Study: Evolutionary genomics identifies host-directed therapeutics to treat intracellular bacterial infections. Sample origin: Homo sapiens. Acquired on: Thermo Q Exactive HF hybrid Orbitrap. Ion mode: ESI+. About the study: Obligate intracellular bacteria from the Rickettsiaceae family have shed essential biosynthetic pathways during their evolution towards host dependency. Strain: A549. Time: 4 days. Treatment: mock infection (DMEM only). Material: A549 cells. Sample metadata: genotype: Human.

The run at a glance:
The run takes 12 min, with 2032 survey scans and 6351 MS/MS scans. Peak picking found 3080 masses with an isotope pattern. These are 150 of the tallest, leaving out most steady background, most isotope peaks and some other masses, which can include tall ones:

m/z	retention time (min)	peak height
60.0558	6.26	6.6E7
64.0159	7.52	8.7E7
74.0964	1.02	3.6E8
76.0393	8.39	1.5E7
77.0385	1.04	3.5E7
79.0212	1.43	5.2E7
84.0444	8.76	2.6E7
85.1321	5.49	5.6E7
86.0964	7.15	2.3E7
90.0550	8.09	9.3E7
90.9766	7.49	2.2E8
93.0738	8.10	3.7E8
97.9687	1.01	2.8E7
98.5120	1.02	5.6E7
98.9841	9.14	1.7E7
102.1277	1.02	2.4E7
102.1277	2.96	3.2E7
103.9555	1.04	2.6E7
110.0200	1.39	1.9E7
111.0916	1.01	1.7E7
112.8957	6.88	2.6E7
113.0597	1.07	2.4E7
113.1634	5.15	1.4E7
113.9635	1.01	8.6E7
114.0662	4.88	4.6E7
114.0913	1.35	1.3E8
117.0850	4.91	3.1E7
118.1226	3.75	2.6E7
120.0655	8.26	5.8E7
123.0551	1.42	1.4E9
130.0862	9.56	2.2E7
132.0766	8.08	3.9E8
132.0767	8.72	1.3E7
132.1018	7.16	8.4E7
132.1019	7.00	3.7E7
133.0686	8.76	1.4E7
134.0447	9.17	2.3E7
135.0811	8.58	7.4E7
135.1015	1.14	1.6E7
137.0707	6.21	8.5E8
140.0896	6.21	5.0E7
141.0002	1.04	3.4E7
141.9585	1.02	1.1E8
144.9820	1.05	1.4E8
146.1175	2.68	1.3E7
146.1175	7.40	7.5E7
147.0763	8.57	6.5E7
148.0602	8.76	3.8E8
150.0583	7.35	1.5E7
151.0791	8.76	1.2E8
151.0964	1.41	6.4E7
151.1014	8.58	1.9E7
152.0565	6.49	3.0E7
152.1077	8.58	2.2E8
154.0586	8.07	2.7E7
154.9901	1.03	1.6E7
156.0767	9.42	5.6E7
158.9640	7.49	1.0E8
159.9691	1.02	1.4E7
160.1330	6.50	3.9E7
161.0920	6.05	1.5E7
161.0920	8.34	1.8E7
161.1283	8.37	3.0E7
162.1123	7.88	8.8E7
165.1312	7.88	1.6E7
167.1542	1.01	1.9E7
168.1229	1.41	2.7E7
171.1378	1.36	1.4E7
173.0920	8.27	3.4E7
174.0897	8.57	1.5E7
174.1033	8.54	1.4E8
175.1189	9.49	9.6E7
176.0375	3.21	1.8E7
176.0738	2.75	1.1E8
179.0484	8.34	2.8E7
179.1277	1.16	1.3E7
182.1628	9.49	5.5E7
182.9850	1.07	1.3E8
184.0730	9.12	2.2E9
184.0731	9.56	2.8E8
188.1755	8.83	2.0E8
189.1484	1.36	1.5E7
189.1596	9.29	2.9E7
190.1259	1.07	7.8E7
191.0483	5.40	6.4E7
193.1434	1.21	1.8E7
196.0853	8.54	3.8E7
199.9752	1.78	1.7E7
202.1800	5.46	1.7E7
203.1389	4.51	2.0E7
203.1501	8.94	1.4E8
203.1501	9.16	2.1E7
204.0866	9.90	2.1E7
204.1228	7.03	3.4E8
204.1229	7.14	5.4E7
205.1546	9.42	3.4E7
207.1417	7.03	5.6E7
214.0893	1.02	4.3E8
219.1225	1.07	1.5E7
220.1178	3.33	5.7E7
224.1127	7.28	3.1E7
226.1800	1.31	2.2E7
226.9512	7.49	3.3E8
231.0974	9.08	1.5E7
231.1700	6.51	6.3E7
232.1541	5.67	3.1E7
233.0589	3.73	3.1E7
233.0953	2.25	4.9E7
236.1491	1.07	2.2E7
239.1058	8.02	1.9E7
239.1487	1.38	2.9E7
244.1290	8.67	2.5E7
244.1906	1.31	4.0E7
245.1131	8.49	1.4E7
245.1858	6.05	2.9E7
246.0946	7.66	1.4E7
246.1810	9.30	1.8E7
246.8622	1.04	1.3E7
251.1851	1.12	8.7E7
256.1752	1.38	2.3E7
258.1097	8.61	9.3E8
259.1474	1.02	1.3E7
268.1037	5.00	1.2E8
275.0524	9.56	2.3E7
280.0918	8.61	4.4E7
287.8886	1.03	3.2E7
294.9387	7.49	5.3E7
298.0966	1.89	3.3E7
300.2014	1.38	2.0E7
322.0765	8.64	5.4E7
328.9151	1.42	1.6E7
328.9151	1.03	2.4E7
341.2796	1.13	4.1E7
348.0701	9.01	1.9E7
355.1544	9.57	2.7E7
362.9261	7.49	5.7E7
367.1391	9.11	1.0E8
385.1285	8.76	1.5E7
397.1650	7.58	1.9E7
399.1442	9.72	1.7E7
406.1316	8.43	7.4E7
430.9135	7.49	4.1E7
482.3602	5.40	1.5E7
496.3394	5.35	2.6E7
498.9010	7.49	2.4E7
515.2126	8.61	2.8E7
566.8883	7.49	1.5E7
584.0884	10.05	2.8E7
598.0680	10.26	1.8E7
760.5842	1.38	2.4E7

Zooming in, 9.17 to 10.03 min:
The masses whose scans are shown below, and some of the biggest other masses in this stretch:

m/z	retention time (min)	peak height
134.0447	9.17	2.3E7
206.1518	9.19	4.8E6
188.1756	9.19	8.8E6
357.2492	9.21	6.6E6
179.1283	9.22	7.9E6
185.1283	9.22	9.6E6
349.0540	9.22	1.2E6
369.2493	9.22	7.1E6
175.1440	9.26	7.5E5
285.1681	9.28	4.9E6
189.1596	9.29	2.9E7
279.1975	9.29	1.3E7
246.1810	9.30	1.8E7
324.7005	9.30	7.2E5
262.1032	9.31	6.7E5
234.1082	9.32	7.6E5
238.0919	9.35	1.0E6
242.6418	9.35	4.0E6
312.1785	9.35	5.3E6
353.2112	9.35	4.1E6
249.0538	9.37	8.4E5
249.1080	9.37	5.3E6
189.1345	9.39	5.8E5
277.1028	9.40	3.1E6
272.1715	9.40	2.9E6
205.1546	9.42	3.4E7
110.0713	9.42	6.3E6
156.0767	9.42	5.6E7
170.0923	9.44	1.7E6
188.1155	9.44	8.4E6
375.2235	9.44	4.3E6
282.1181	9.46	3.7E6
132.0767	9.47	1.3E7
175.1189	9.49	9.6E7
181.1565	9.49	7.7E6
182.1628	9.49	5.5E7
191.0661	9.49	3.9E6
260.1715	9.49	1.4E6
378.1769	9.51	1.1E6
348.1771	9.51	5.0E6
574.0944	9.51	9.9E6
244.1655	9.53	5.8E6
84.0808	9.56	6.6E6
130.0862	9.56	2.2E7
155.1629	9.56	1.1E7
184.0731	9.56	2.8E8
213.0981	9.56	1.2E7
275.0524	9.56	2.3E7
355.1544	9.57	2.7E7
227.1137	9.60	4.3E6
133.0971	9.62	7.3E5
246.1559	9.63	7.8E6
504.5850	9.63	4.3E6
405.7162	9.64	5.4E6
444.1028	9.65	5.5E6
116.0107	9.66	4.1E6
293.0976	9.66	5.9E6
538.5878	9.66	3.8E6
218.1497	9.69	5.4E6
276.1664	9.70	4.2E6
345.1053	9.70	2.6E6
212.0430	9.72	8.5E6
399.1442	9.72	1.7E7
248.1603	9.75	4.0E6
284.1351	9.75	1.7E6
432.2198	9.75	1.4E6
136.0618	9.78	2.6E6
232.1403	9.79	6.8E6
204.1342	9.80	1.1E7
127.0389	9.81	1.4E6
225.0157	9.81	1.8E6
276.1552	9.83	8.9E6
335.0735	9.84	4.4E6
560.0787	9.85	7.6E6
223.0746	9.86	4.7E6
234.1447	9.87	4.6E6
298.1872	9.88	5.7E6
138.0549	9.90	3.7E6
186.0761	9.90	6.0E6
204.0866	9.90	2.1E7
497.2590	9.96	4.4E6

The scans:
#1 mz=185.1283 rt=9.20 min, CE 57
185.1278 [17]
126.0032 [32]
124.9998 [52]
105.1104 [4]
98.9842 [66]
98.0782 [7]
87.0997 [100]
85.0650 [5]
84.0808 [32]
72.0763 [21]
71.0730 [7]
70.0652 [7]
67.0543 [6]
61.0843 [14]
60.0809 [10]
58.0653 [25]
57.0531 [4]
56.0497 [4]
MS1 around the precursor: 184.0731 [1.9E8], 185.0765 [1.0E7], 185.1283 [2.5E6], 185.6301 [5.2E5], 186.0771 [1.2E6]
Likely multiply charged ion. Another ion of the same compound would help confirm this. Confidence 0.90. The spectrum may be mixed.

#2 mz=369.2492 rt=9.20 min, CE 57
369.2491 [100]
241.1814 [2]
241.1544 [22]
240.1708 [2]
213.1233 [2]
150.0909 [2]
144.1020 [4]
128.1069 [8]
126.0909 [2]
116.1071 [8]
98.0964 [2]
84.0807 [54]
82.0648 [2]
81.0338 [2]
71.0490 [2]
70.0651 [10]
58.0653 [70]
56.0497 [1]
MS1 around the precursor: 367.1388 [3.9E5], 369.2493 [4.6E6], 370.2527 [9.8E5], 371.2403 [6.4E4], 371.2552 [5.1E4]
Ion formula probably C18H33N4O4+. Confidence 0.77.
Peak formulas, by exact mass: m/z 58.0653 C3H8N+; m/z 70.0651 C4H8N+; m/z 84.0807 C5H10N+; m/z 116.1071 C6H14NO+; m/z 128.1069 C7H14NO+; m/z 144.1020 C7H14NO2+; m/z 241.1544 C12H21N2O3+; m/z 369.2491 C18H33N4O4+ precursor

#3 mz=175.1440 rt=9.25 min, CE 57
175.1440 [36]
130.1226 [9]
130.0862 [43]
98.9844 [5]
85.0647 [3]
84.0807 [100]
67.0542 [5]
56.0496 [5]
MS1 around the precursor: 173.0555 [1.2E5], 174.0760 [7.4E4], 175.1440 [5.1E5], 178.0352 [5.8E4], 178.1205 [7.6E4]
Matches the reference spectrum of N6,N6-Dimethyllysine. Formula C8H18N2O2, ion [M+H]+, structure C(N)(CCCCN(C)C)C(=O)O. Stereochemistry is not determined.
Peak formulas, by exact mass: m/z 56.0496 C3H6N+; m/z 67.0542 C5H7+; m/z 84.0807 C5H10N+ (loss of C3H9NO2); m/z 85.0647 C5H9O+ (loss of C3H10N2O); m/z 130.0862 C6H12NO2+ (loss of C2H7N); m/z 130.1226 C7H16NO+ (loss of CH3NO); m/z 175.1440 C8H19N2O2+ precursor

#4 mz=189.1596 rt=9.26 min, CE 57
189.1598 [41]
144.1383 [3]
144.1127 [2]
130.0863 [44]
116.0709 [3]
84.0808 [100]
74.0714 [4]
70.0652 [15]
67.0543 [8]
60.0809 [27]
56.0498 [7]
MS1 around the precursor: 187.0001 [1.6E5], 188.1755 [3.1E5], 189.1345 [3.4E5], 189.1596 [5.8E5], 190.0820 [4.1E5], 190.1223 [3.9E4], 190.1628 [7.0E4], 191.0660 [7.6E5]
Level 2: Nepsilon,nepsilon,nepsilon-trimethyllysine | C9H20N2O2 | [M+H]+ | C[N+](C)(C)CCCCC(N)C(=O)[O-].
Peak formulas, by exact mass: m/z 56.0498 C3H6N+; m/z 60.0809 C3H10N+ protonated trimethylamine; m/z 67.0543 C5H7+; m/z 84.0808 C5H10N+; m/z 130.0863 C6H12NO2+ (loss of C3H9N); m/z 144.1383 C8H18NO+ (loss of CH3NO); m/z 189.1598 C9H21N2O2+ precursor

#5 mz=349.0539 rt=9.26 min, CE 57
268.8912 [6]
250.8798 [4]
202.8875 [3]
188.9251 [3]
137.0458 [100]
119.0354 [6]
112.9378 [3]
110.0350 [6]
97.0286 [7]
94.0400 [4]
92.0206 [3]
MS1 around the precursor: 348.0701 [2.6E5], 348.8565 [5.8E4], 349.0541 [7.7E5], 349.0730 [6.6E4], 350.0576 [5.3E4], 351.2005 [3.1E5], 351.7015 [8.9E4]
Level 2: Inosine-5'-monophosphate | C10H13N4O8P | [M+H]+ | O=c1nc[nH]c2c1ncn2C1OC(COP(=O)(O)O)C(O)C1O.
Peak formulas, by exact mass: m/z 94.0400 C4H4N3+; m/z 97.0286 C5H5O2+; m/z 110.0350 C4H4N3O+; m/z 119.0354 C5H3N4+; m/z 137.0458 C5H5N4O+ (piece *n1cnc2c(=O)nc[nH]c21)

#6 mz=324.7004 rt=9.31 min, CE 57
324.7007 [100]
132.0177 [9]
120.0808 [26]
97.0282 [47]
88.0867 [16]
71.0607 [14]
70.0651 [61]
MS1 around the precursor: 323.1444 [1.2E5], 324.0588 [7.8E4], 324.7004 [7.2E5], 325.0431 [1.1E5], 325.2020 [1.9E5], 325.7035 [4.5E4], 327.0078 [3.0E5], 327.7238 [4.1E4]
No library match. No formula scored well. Fragments with one fitting formula: 120.0808 C8H10N+, 97.0282 C5H5O2+, 88.0867 C3H10N3+, 71.0607 C3H7N2+, 70.0651 C4H8N+. Commonly read as 120.0808 (phenylalanine immonium), 70.0651 (proline immonium), though other structures fit.

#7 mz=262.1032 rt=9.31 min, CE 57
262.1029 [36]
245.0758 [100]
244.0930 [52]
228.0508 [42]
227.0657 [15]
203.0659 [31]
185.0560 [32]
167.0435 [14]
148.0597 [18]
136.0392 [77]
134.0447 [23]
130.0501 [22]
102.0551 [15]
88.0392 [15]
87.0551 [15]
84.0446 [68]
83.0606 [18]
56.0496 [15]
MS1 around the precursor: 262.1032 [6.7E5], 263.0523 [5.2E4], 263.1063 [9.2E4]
C9H16N3O6+; most likely C9H15N3O6 as [M+H]+. No structure assigned. Confidence 0.99.
Candidates for C9H15N3O6 [M+H]+, with the chance of each: Gln-Asp, NC(=O)CCC(N)C(=O)NC(CC(=O)O)C(=O)O: 48%; Asn-Glu, NC(=O)CC(N)C(=O)NC(CCC(=O)O)C(=O)O: 10%; aspartylglutamine, NC(=O)CCC(NC(=O)C(N)CC(=O)O)C(=O)O: 7%; glu-asn, NC(=O)CC(NC(=O)C(N)CCC(=O)O)C(=O)O: 4%; none of these: 31%
Peak formulas, by exact mass: m/z 56.0496 C3H6N+; m/z 83.0606 C4H7N2+; m/z 84.0446 C4H6NO+; m/z 87.0551 C3H7N2O+; m/z 88.0392 C3H6NO2+; m/z 102.0551 C4H8NO2+; m/z 130.0501 C5H8NO3+; m/z 134.0447 C4H8NO4+; m/z 136.0392 C7H6NO2+; m/z 148.0597 C5H10NO4+; m/z 185.0560 C7H9N2O4+ (loss of C2H7NO2); m/z 203.0659 C7H11N2O5+ (loss of C2H5NO); m/z 227.0657 C9H11N2O5+ (loss of H2O + NH3); m/z 244.0930 C9H14N3O5+ (loss of H2O); m/z 245.0758 C9H13N2O6+ (loss of NH3); m/z 262.1029 C9H16N3O6+ precursor

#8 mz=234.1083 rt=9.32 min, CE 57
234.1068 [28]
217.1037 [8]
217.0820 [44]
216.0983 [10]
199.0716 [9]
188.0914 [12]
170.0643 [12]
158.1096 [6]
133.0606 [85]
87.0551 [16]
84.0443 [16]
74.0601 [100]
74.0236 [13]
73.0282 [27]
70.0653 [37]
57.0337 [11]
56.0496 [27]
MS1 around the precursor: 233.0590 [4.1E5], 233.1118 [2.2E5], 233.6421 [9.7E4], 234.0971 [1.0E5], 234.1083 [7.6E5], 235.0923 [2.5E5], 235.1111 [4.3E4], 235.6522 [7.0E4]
C8H16N3O5+; most likely C8H15N3O5 as [M+H]+. No structure assigned. Confidence 0.97. Likely class: Carboxylic acids and derivatives.
Candidates for C8H15N3O5 [M+H]+, with the chance of each: Thr-Asn, CC(O)C(N)C(=O)NC(CC(N)=O)C(=O)O: 49%; none of these: 51%
Peak formulas, by exact mass: m/z 56.0496 C3H6N+; m/z 57.0337 C3H5O+; m/z 70.0653 C4H8N+; m/z 73.0282 C3H5O2+; m/z 74.0236 C2H4NO2+; m/z 74.0601 C3H8NO+; m/z 84.0443 C4H6NO+; m/z 87.0551 C3H7N2O+; m/z 133.0606 C4H9N2O3+; m/z 199.0716 C8H11N2O4+ (loss of H2O + NH3); m/z 216.0983 C8H14N3O4+ (loss of H2O); m/z 217.0820 C8H13N2O5+ (loss of NH3); m/z 234.1068 C8H16N3O5+ precursor

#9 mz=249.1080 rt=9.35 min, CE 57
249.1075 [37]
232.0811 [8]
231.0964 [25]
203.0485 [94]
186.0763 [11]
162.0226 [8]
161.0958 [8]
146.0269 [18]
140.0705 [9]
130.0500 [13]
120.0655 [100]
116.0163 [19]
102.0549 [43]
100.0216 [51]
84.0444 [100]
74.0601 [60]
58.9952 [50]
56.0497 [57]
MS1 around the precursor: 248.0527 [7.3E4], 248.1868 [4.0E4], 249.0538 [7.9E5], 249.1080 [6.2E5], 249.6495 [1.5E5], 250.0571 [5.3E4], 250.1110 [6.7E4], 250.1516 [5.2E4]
C9H17N2O6+; most likely C9H16N2O6 as [M+H]+. No structure assigned. Confidence 0.99.
Candidates for C9H16N2O6 [M+H]+, with the chance of each: gamma-glutamylthreonine, CC(O)C(NC(=O)CCC(N)C(=O)O)C(=O)O: 26%; none of these: 74%
Peak formulas, by exact mass: m/z 56.0497 C3H6N+; m/z 74.0601 C3H8NO+; m/z 84.0444 C4H6NO+; m/z 102.0549 C4H8NO2+; m/z 120.0655 C4H10NO3+; m/z 130.0500 C5H8NO3+; m/z 140.0705 C7H10NO2+; m/z 186.0763 C8H12NO4+ (loss of CH5NO2); m/z 232.0811 C9H14NO6+ (loss of NH3); m/z 249.1075 C9H17N2O6+ precursor

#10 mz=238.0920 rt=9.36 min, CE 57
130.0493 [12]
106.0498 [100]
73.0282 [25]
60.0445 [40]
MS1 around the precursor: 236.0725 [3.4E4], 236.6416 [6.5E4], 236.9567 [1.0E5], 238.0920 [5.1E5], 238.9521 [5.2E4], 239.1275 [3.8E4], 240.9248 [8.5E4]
C8H16NO7+; most likely C8H15NO7 as [M+H]+. No structure assigned. Confidence 0.90.
Candidates for C8H15NO7 [M+H]+, with the chance of each: NC(COC1OCC(O)C(O)C1O)C(=O)O: 33%; O=C(O)C(CO)NC1OC(CO)C(O)C1O: 4%; none of these: 63%
Peak formulas, by exact mass: m/z 60.0445 C2H6NO+; m/z 73.0282 C3H5O2+; m/z 106.0498 C3H8NO3+; m/z 130.0493 C5H8NO3+

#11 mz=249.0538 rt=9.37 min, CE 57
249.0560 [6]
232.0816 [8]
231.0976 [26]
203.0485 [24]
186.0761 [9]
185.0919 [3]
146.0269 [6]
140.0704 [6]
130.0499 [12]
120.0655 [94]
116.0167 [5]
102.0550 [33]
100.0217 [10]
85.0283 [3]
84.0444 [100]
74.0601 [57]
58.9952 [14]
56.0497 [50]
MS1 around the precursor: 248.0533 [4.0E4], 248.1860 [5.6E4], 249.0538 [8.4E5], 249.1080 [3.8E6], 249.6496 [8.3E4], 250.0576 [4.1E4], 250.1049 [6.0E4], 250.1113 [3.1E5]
C8H13N2O5S+; most likely C8H12N2O5S as [M+H]+. No structure assigned. A better scan would help confirm this. Confidence 0.92. The spectrum may be mixed.
Candidates for C8H12N2O5S [M+H]+, with the chance of each: CC1(C(=O)O)NC(C(=O)NCC(=O)O)CS1 (in silico): 16%; O=C(O)CNC(=O)C1CSCC(C(=O)O)N1 (in silico): 3%; none of these: 81%
Peak formulas, by exact mass: m/z 56.0497 C3H6N+; m/z 58.9952 C2H3S+; m/z 74.0601 C3H8NO+; m/z 84.0444 C4H6NO+; m/z 100.0217 C4H6NS+; m/z 102.0550 C4H8NO2+; m/z 116.0167 C4H6NOS+; m/z 120.0655 C4H10NO3+; m/z 130.0499 C5H8NO3+; m/z 140.0704 C7H10NO2+; m/z 146.0269 C5H8NO2S+; m/z 186.0761 C8H12NO4+ (loss of HNOS); m/z 203.0485 C7H11N2O3S+ (loss of CH2O2); m/z 249.0560 C8H13N2O5S+ precursor

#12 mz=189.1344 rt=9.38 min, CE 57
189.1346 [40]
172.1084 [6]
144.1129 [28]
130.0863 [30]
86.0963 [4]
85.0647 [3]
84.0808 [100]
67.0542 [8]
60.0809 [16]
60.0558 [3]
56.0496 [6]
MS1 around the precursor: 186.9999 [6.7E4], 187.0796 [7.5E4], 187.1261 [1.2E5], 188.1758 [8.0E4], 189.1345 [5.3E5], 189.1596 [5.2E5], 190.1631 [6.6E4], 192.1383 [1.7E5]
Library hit: Homoarginine; C7H16N4O2; [M+H]+; C(=N)(N)NCCCCC(N)C(=O)O.
Peak formulas, by exact mass: m/z 56.0496 C3H6N+; m/z 67.0542 C5H7+; m/z 84.0808 C5H10N+; m/z 85.0647 C5H9O+; m/z 86.0963 C5H12N+; m/z 130.0863 C6H12NO2+ (piece *CCCCC(N)C(=O)O); m/z 144.1129 C6H14N3O+ (loss of CH3NO); m/z 172.1084 C7H14N3O2+ (loss of NH3); m/z 189.1346 C7H17N4O2+ precursor

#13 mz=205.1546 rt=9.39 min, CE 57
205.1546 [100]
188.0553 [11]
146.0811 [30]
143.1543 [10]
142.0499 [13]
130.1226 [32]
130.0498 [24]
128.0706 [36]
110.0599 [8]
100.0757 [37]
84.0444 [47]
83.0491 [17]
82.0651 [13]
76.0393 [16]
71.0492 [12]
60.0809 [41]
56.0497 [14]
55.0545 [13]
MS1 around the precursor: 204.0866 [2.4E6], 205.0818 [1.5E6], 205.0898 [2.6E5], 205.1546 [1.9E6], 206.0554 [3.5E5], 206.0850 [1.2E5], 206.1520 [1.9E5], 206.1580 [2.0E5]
Ion formula C9H21N2O3+; adduct and structure open. Confidence 1.00.
Peak formulas, by exact mass: m/z 55.0545 C4H7+; m/z 56.0497 C3H6N+; m/z 60.0809 C3H10N+; m/z 71.0492 C4H7O+; m/z 76.0393 C2H6NO2+; m/z 82.0651 C5H8N+; m/z 83.0491 C5H7O+; m/z 84.0444 C4H6NO+; m/z 100.0757 C5H10NO+; m/z 110.0599 C6H8NO+; m/z 128.0706 C6H10NO2+; m/z 130.1226 C7H16NO+ (loss of C2H5NO2); m/z 143.1543 C8H19N2+ (loss of CH2O3); m/z 146.0811 C6H12NO3+ (loss of C3H9N); m/z 205.1546 C9H21N2O3+ precursor

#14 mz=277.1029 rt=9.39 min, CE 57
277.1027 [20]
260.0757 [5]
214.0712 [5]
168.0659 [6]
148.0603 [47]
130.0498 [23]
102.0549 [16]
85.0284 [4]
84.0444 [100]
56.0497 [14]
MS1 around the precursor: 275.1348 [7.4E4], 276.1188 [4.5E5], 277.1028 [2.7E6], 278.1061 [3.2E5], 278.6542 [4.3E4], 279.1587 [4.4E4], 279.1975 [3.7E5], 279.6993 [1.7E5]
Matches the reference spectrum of .gamma.-Glutamyl-L-glutamic Acid. Formula C10H16N2O7, ion [M+H]+, structure NC(CCC(=O)NC(CCC(=O)O)C(=O)O)C(=O)O.
Peak formulas, by exact mass: m/z 56.0497 C3H6N+; m/z 84.0444 C4H6NO+; m/z 85.0284 C4H5O2+; m/z 102.0549 C4H8NO2+ (piece *CCC(N)C(=O)O); m/z 130.0498 C5H8NO3+ (piece *C(=O)CCC(N)C(=O)O); m/z 148.0603 C5H10NO4+ (piece *NC(CCC(=O)O)C(=O)O); m/z 168.0659 C8H10NO3+; m/z 214.0712 C9H12NO5+ (loss of CH5NO2); m/z 260.0757 C10H14NO7+ (loss of NH3); m/z 277.1027 C10H17N2O7+ precursor

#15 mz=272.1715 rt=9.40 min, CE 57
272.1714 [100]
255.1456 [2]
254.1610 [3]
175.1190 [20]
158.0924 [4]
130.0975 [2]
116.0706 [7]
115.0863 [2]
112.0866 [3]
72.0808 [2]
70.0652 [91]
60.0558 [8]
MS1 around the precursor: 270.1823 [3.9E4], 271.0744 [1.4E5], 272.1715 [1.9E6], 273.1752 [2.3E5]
C11H22N5O3+; most likely C11H21N5O3 as [M+H]+. No structure assigned. Confidence 0.98.
Candidates for C11H21N5O3 [M+H]+, with the chance of each: NC(N)=NCCCC(N)C(=O)N1CCCC1C(=O)O: 40%; Prolylarginine, N=C(N)NCCCC(NC(=O)C1CCCN1)C(=O)O: 7%; none of these: 53%
Peak formulas, by exact mass: m/z 70.0652 C4H8N+; m/z 116.0706 C5H10NO2+; m/z 175.1190 C6H15N4O2+ (loss of C5H7NO); m/z 272.1714 C11H22N5O3+ precursor

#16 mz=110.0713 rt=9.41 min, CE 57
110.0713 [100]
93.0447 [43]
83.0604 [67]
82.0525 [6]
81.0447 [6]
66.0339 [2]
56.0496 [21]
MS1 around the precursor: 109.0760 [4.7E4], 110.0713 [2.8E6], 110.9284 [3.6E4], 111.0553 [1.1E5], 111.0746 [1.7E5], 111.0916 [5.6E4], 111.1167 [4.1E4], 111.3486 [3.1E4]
Ion formula C5H8N3+; adduct and structure open. Possibly formed in the source. Confidence 1.00.
Peak formulas, by exact mass: m/z 56.0496 C3H6N+ (loss of C2H2N2); m/z 81.0447 C4H5N2+ (loss of CH3N); m/z 83.0604 C4H7N2+ (loss of HCN); m/z 93.0447 C5H5N2+ (loss of NH3); m/z 110.0713 C5H8N3+ precursor

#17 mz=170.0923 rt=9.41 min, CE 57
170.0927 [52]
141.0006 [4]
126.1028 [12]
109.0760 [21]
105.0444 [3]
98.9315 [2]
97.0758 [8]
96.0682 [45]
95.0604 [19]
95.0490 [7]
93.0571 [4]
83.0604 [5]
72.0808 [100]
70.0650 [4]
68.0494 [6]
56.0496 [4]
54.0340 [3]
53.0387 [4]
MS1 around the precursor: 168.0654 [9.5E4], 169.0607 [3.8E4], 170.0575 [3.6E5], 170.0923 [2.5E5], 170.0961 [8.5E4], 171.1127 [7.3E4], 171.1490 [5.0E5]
C7H12N3O2+; most likely C7H11N3O2 as [M+H]+. No structure assigned. Confidence 0.98. Likely class: Carboxylic acids and derivatives.
Candidates for C7H11N3O2 [M+H]+, with the chance of each: 3-methylhistidine, Cn1cncc1CC(N)C(=O)O: 45%; 1-Methyl-L-histidine, Cn1cnc(CC(N)C(=O)O)c1: 4%; none of these: 51%
Peak formulas, by exact mass: m/z 68.0494 C4H6N+; m/z 70.0650 C4H8N+; m/z 72.0808 C4H10N+ (loss of C3H2N2O2); m/z 83.0604 C4H7N2+ (loss of C3H5NO2); m/z 95.0490 C6H7O+ (loss of CH5N3O); m/z 95.0604 C5H7N2+ (loss of C2H5NO2); m/z 97.0758 C5H9N2+ (loss of C2H3NO2); m/z 109.0760 C6H9N2+ (loss of CH3NO2); m/z 126.1028 C6H12N3+ (loss of CO2); m/z 170.0927 C7H12N3O2+ precursor

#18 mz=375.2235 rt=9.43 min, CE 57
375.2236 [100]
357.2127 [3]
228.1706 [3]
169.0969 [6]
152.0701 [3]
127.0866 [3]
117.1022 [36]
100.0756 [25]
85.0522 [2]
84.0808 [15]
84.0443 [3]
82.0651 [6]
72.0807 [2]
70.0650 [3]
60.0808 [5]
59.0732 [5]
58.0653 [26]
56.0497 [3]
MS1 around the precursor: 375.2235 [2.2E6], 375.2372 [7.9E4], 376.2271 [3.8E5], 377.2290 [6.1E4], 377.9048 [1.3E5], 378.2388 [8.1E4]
Ion formula probably C16H31N4O6+. Confidence 0.53.
Peak formulas, by exact mass: m/z 56.0497 C3H6N+; m/z 58.0653 C3H8N+; m/z 60.0808 C3H10N+; m/z 70.0650 C4H8N+; m/z 72.0807 C4H10N+; m/z 82.0651 C5H8N+; m/z 84.0443 C4H6NO+; m/z 84.0808 C5H10N+; m/z 100.0756 C5H10NO+; m/z 117.1022 C5H13N2O+; m/z 127.0866 C6H11N2O+; m/z 152.0701 C8H10NO2+; m/z 169.0969 C8H13N2O2+; m/z 228.1706 C11H22N3O2+; m/z 357.2127 C16H29N4O5+ (loss of H2O); m/z 375.2236 C16H31N4O6+ precursor

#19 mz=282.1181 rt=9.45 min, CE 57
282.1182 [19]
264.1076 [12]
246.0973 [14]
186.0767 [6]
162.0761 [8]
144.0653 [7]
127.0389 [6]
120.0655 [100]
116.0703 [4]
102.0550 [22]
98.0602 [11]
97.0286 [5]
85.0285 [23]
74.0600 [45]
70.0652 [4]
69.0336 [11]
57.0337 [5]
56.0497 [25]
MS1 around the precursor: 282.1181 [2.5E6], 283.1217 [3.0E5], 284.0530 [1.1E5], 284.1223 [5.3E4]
C10H20NO8+; most likely C10H19NO8 as [M+H]+. No structure assigned. Confidence 0.99. Likely class: Carboxylic acids and derivatives.
Candidates for C10H19NO8 [M+H]+, with the chance of each: CC(O)C(NC1(CO)OC(CO)C(O)C1O)C(=O)O: 18%; CC(O)C(NC1OC(CO)C(O)C(O)C1O)C(=O)O: 15%; CC(OCC1OC(O)C(O)C(O)C1O)C(N)C(=O)O: 6%; O-(alpha-mannosyl)-threonine, CC(OC1OC(CO)C(O)C(O)C1O)C(N)C(=O)O: 5%; none of these: 56%
Peak formulas, by exact mass: m/z 56.0497 C3H6N+; m/z 57.0337 C3H5O+; m/z 69.0336 C4H5O+; m/z 70.0652 C4H8N+; m/z 74.0600 C3H8NO+; m/z 85.0285 C4H5O2+; m/z 97.0286 C5H5O2+; m/z 98.0602 C5H8NO+; m/z 102.0550 C4H8NO2+; m/z 116.0703 C5H10NO2+; m/z 120.0655 C4H10NO3+; m/z 127.0389 C6H7O3+; m/z 144.0653 C6H10NO3+; m/z 162.0761 C6H12NO4+; m/z 186.0767 C8H12NO4+; m/z 246.0973 C10H16NO6+ (loss of 2 H2O); m/z 264.1076 C10H18NO7+ (loss of H2O); m/z 282.1182 C10H20NO8+ precursor

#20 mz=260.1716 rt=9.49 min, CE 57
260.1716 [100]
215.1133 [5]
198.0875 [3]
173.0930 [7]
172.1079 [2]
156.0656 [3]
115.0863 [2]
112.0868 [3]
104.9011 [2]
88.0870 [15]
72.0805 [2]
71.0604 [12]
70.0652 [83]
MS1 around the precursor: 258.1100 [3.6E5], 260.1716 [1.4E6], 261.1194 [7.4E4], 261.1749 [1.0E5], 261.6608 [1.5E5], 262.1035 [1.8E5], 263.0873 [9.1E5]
C10H22N5O3+; most likely C10H21N5O3 as [M+H]+. No structure assigned. Confidence 0.97. Likely class: Carboxylic acids and derivatives.
Candidates for C10H21N5O3 [M+H]+, with the chance of each: CN(C)C(=N)NCCCC(N)C(=O)NCC(=O)O (in silico): 22%; none of these: 78%
Peak formulas, by exact mass: m/z 70.0652 C4H8N+; m/z 71.0604 C3H7N2+; m/z 88.0870 C3H10N3+; m/z 173.0930 C7H13N2O3+ (loss of C3H9N3); m/z 215.1133 C8H15N4O3+ (loss of C2H7N); m/z 260.1716 C10H22N5O3+ precursor

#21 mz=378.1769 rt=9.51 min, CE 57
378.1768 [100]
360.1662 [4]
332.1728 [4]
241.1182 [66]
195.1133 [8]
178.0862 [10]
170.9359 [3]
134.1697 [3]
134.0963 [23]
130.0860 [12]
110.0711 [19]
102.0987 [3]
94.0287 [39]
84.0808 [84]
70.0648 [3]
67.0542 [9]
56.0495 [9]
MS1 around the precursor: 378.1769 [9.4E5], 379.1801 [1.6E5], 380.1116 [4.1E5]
Formula only (level 4): C17H23N5O5, [M+H]+.
Peak formulas, by exact mass: m/z 56.0495 C3H6N+; m/z 67.0542 C5H7+; m/z 70.0648 C4H8N+; m/z 84.0808 C5H10N+; m/z 94.0287 C5H4NO+; m/z 110.0711 C5H8N3+; m/z 130.0860 C6H12NO2+; m/z 134.0963 C9H12N+; m/z 178.0862 C10H12NO2+; m/z 195.1133 C10H15N2O2+; m/z 241.1182 C11H17N2O4+; m/z 360.1662 C17H22N5O4+ (loss of H2O); m/z 378.1768 C17H24N5O5+ precursor

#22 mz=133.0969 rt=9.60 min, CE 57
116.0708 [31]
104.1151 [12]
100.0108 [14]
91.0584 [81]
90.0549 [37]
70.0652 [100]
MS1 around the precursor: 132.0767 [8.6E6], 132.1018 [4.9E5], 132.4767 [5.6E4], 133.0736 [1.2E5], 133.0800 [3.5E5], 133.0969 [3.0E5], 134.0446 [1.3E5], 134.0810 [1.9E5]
Ion formula C5H13N2O2+; adduct and structure open. Confidence 1.00.
Peak formulas, by exact mass: m/z 70.0652 C4H8N+ (loss of CH5NO2); m/z 90.0549 C3H8NO2+ (loss of C2H5N); m/z 116.0708 C5H10NO2+ (loss of NH3)

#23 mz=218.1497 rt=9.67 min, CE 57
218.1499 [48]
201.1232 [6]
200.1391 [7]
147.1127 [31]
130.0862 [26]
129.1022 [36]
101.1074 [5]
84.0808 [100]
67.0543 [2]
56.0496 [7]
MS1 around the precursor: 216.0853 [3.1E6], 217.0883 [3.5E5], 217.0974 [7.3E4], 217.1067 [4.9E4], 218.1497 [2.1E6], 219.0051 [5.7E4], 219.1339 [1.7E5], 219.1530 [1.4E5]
Ion formula C9H20N3O3+; adduct and structure open. Confidence 1.00.
Peak formulas, by exact mass: m/z 56.0496 C3H6N+; m/z 84.0808 C5H10N+; m/z 101.1074 C5H13N2+; m/z 129.1022 C6H13N2O+ (loss of C3H7NO2); m/z 130.0862 C6H12NO2+ (loss of C3H8N2O); m/z 147.1127 C6H15N2O2+ (loss of C3H5NO); m/z 200.1391 C9H18N3O2+ (loss of H2O); m/z 201.1232 C9H17N2O3+ (loss of NH3); m/z 218.1499 C9H20N3O3+ precursor

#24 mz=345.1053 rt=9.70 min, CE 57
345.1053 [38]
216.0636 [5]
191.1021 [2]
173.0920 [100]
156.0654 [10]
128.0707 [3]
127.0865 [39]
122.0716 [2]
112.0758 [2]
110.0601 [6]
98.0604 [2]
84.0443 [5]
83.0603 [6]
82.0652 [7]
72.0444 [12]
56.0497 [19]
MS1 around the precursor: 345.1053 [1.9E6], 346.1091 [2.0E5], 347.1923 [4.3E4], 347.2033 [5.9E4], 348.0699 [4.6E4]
C10H22N2O9P+; most likely C10H21N2O9P as [M+H]+. No structure assigned. Confidence 0.93.
Candidates for C10H21N2O9P [M+H]+, with the chance of each: NC(CCC(=O)NCCOP(=O)(O)OCC(O)CO)C(=O)O (in silico): 21%; none of these: 79%
Peak formulas, by exact mass: m/z 56.0497 C3H6N+; m/z 72.0444 C3H6NO+; m/z 82.0652 C5H8N+; m/z 83.0603 C4H7N2+; m/z 84.0443 C4H6NO+; m/z 110.0601 C6H8NO+; m/z 127.0865 C6H11N2O+; m/z 156.0654 C7H10NO3+; m/z 173.0920 C7H13N2O3+; m/z 216.0636 C5H15NO6P+; m/z 345.1053 C10H22N2O9P+ precursor

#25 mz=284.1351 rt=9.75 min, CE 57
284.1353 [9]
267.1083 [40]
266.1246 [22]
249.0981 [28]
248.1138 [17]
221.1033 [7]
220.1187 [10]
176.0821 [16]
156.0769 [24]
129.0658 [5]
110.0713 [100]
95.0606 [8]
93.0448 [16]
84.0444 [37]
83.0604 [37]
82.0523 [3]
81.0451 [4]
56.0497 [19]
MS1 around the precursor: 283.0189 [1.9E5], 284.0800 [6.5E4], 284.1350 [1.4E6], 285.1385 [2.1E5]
C11H18N5O4+; most likely C11H17N5O4 as [M+H]+. No structure assigned. Confidence 0.96.
Candidates for C11H17N5O4 [M+H]+, with the chance of each: Histidylglutamine, NC(=O)CCC(NC(=O)C(N)Cc1c[nH]cn1)C(=O)O: 45%; none of these: 55%
Peak formulas, by exact mass: m/z 56.0497 C3H6N+; m/z 83.0604 C4H7N2+; m/z 84.0444 C4H6NO+; m/z 93.0448 C5H5N2+; m/z 95.0606 C5H7N2+; m/z 110.0713 C5H8N3+; m/z 129.0658 C5H9N2O2+; m/z 156.0769 C6H10N3O2+; m/z 176.0821 C9H10N3O+; m/z 220.1187 C10H14N5O+ (loss of CH2O2 + H2O); m/z 221.1033 C10H13N4O2+ (loss of CH5NO2); m/z 248.1138 C11H14N5O2+ (loss of 2 H2O); m/z 249.0981 C11H13N4O3+ (loss of H2O + NH3); m/z 266.1246 C11H16N5O3+ (loss of H2O); m/z 267.1083 C11H15N4O4+ (loss of NH3); m/z 284.1353 C11H18N5O4+ precursor

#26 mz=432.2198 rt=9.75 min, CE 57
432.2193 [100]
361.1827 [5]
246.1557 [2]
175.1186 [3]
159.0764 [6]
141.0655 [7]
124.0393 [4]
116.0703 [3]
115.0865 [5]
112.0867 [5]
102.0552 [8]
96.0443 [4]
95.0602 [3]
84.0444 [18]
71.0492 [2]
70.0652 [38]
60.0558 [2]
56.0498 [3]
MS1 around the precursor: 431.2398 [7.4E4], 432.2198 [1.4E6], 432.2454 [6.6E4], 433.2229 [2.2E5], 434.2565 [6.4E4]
C16H30N7O7+; most likely C16H29N7O7 as [M+H]+. No structure assigned. Confidence 0.98. Likely class: Polypeptides.
Candidates for C16H29N7O7 [M+H]+, with the chance of each: CC(NC(=O)C(CCCNC(=N)N)NC(=O)C(CCC(=O)O)NC(=O)CN)C(=O)O (in silico): 7%; CC(NC(=O)C(CCC(=O)O)NC(=O)CN)C(=O)NC(CCCNC(=N)N)C(=O)O (in silico): 3%; none of these: 90%
Peak formulas, by exact mass: m/z 56.0498 C3H6N+; m/z 70.0652 C4H8N+; m/z 71.0492 C4H7O+; m/z 84.0444 C4H6NO+; m/z 95.0602 C5H7N2+; m/z 96.0443 C5H6NO+; m/z 102.0552 C4H8NO2+; m/z 112.0867 C5H10N3+; m/z 115.0865 C5H11N2O+; m/z 116.0703 C5H10NO2+; m/z 124.0393 C6H6NO2+; m/z 141.0655 C6H9N2O2+; m/z 159.0764 C6H11N2O3+; m/z 175.1186 C6H15N4O2+; m/z 246.1557 C9H20N5O3+; m/z 361.1827 C13H25N6O6+ (loss of C3H5NO); m/z 432.2193 C16H30N7O7+ precursor

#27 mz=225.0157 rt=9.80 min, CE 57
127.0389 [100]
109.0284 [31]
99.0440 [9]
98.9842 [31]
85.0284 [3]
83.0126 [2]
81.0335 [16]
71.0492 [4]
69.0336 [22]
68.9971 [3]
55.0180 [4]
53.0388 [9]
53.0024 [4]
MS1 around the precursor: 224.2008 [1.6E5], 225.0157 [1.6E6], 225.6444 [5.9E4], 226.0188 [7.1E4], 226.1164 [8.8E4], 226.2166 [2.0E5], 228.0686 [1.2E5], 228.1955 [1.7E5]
Ion formula C6H10O7P+; adduct and structure open. Confidence 1.00.
Peak formulas, by exact mass: m/z 53.0388 C4H5+; m/z 69.0336 C4H5O+; m/z 81.0335 C5H5O+; m/z 98.9842 H4O4P+; m/z 99.0440 C5H7O2+; m/z 109.0284 C6H5O2+; m/z 127.0389 C6H7O3+ (loss of H3PO4)

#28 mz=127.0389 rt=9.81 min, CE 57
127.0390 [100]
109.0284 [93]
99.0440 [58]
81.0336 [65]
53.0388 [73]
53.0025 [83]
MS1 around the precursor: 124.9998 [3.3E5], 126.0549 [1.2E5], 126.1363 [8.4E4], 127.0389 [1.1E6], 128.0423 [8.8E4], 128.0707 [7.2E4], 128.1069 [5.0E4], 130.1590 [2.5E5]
Elutes with scan 27, whose fragments include this mass, so it may be a piece broken off in the ion source. From this scan alone: Ion formula C6H7O3+; adduct and structure open. Confidence 1.00.
Peak formulas, by exact mass: m/z 53.0025 C3HO+ (loss of C3H6O2); m/z 53.0388 C4H5+ (loss of C2H2O3); m/z 81.0336 C5H5O+ (loss of CH2O2); m/z 99.0440 C5H7O2+ (loss of CO); m/z 109.0284 C6H5O2+ (loss of H2O); m/z 127.0390 C6H7O3+ precursor

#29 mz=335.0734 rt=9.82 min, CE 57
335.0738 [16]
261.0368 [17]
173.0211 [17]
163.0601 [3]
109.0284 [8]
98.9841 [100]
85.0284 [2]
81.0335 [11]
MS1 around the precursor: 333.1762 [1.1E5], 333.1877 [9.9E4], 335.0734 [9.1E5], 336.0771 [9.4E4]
C9H20O11P+; most likely C9H19O11P as [M+H]+. No structure assigned. Confidence 1.00.
Candidates for C9H19O11P [M+H]+, with the chance of each: Glycerylphosphoinositol, O=P(O)(OCC(O)CO)OC1C(O)C(O)C(O)C(O)C1O: 39%; O=P(O)(OCC(O)CO)OC1OC(CO)C(O)C(O)C1O: 4%; O=P(O)(OC(CO)CO)OC1C(O)C(O)C(O)C(O)C1O (in silico): 3%; none of these: 54%
Peak formulas, by exact mass: m/z 81.0335 C5H5O+; m/z 98.9841 H4O4P+; m/z 109.0284 C6H5O2+; m/z 173.0211 C3H10O6P+; m/z 261.0368 C6H14O9P+ (loss of C3H6O2); m/z 335.0738 C9H20O11P+ precursor

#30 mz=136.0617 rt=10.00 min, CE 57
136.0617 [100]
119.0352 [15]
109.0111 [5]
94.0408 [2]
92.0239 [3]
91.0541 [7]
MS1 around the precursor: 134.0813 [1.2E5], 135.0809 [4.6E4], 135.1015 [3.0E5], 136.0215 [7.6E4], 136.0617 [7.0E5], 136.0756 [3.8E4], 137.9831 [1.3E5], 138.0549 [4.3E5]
Ion formula C5H6N5+; adduct and structure open. Possibly formed in the source. Confidence 1.00.
Peak formulas, by exact mass: m/z 92.0239 C4H2N3+ (loss of CH4N2); m/z 94.0408 C4H4N3+ (loss of CH2N2); m/z 119.0352 C5H3N4+ (loss of NH3); m/z 136.0617 C5H6N5+ precursor

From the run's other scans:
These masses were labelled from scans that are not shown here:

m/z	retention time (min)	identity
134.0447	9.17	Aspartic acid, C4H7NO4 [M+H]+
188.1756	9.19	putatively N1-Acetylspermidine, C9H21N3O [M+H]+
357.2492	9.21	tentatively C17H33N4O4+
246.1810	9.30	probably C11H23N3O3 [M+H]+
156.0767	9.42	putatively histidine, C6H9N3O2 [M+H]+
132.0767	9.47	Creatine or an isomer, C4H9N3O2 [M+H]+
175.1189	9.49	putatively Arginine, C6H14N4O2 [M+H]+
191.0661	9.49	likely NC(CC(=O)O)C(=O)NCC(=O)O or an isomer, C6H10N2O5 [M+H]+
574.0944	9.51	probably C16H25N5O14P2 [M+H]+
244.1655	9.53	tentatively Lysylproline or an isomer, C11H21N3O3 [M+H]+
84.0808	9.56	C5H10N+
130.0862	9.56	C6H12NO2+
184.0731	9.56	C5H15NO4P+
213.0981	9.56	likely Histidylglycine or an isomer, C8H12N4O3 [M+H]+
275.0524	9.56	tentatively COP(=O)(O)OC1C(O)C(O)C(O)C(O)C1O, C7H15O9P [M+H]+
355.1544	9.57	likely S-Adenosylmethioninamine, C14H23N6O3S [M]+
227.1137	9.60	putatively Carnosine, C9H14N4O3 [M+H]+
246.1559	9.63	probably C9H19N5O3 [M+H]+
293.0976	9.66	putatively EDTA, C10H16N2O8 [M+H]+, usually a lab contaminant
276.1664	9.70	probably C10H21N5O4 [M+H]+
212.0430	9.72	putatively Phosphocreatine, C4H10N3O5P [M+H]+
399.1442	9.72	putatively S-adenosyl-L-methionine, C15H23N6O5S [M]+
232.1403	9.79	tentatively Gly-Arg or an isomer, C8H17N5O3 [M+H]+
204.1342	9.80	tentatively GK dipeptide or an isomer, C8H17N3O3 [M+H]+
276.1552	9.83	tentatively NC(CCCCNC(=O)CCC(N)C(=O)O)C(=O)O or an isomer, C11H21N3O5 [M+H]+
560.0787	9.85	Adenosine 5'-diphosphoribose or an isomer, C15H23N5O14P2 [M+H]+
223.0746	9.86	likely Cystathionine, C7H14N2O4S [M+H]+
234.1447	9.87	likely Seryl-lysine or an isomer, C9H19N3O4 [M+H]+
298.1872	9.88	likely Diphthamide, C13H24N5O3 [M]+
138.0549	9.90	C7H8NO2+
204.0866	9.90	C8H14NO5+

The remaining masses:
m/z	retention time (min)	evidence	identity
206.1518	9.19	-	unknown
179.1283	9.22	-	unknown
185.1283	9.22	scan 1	probably a multiply charged ion
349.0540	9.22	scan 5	putatively Inosine-5'-monophosphate, C10H13N4O8P [M+H]+
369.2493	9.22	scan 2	tentatively C18H33N4O4+
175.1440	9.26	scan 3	putatively N6,N6-Dimethyllysine, C8H18N2O2 [M+H]+
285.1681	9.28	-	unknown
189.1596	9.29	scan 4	putatively Nepsilon,nepsilon,nepsilon-trimethyllysine, C9H20N2O2 [M+H]+
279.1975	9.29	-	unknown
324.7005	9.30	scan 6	unknown
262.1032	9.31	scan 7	probably C9H15N3O6 [M+H]+
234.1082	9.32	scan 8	probably C8H15N3O5 [M+H]+
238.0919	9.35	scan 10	probably C8H15NO7 [M+H]+
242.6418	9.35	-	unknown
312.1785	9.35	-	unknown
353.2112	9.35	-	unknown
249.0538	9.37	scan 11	probably C8H12N2O5S [M+H]+ (the spectrum may be mixed)
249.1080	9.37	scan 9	probably C9H16N2O6 [M+H]+
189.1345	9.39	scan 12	putatively Homoarginine, C7H16N4O2 [M+H]+
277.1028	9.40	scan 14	putatively .gamma.-Glutamyl-L-glutamic Acid, C10H16N2O7 [M+H]+
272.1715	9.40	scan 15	probably C11H21N5O3 [M+H]+
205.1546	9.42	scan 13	C9H21N2O3+
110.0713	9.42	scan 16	C5H8N3+
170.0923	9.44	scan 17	probably C7H11N3O2 [M+H]+
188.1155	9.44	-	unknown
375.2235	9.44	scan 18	tentatively C16H31N4O6+
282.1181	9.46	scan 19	probably C10H19NO8 [M+H]+
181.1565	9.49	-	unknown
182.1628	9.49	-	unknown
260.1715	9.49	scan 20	probably C10H21N5O3 [M+H]+
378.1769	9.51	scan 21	probably C17H23N5O5 [M+H]+
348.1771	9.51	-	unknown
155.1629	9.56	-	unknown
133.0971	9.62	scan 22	C5H13N2O2+
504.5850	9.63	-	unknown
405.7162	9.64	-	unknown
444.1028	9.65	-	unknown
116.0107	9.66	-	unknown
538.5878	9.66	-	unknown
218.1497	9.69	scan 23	C9H20N3O3+
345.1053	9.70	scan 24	probably C10H21N2O9P [M+H]+
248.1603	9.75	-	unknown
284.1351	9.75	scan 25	probably C11H17N5O4 [M+H]+
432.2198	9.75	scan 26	probably C16H29N7O7 [M+H]+
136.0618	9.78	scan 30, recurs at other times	C5H6N5+ (perhaps background, or a peak's tail)
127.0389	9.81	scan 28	C6H7O3+
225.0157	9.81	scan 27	C6H10O7P+
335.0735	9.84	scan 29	probably C9H19O11P [M+H]+
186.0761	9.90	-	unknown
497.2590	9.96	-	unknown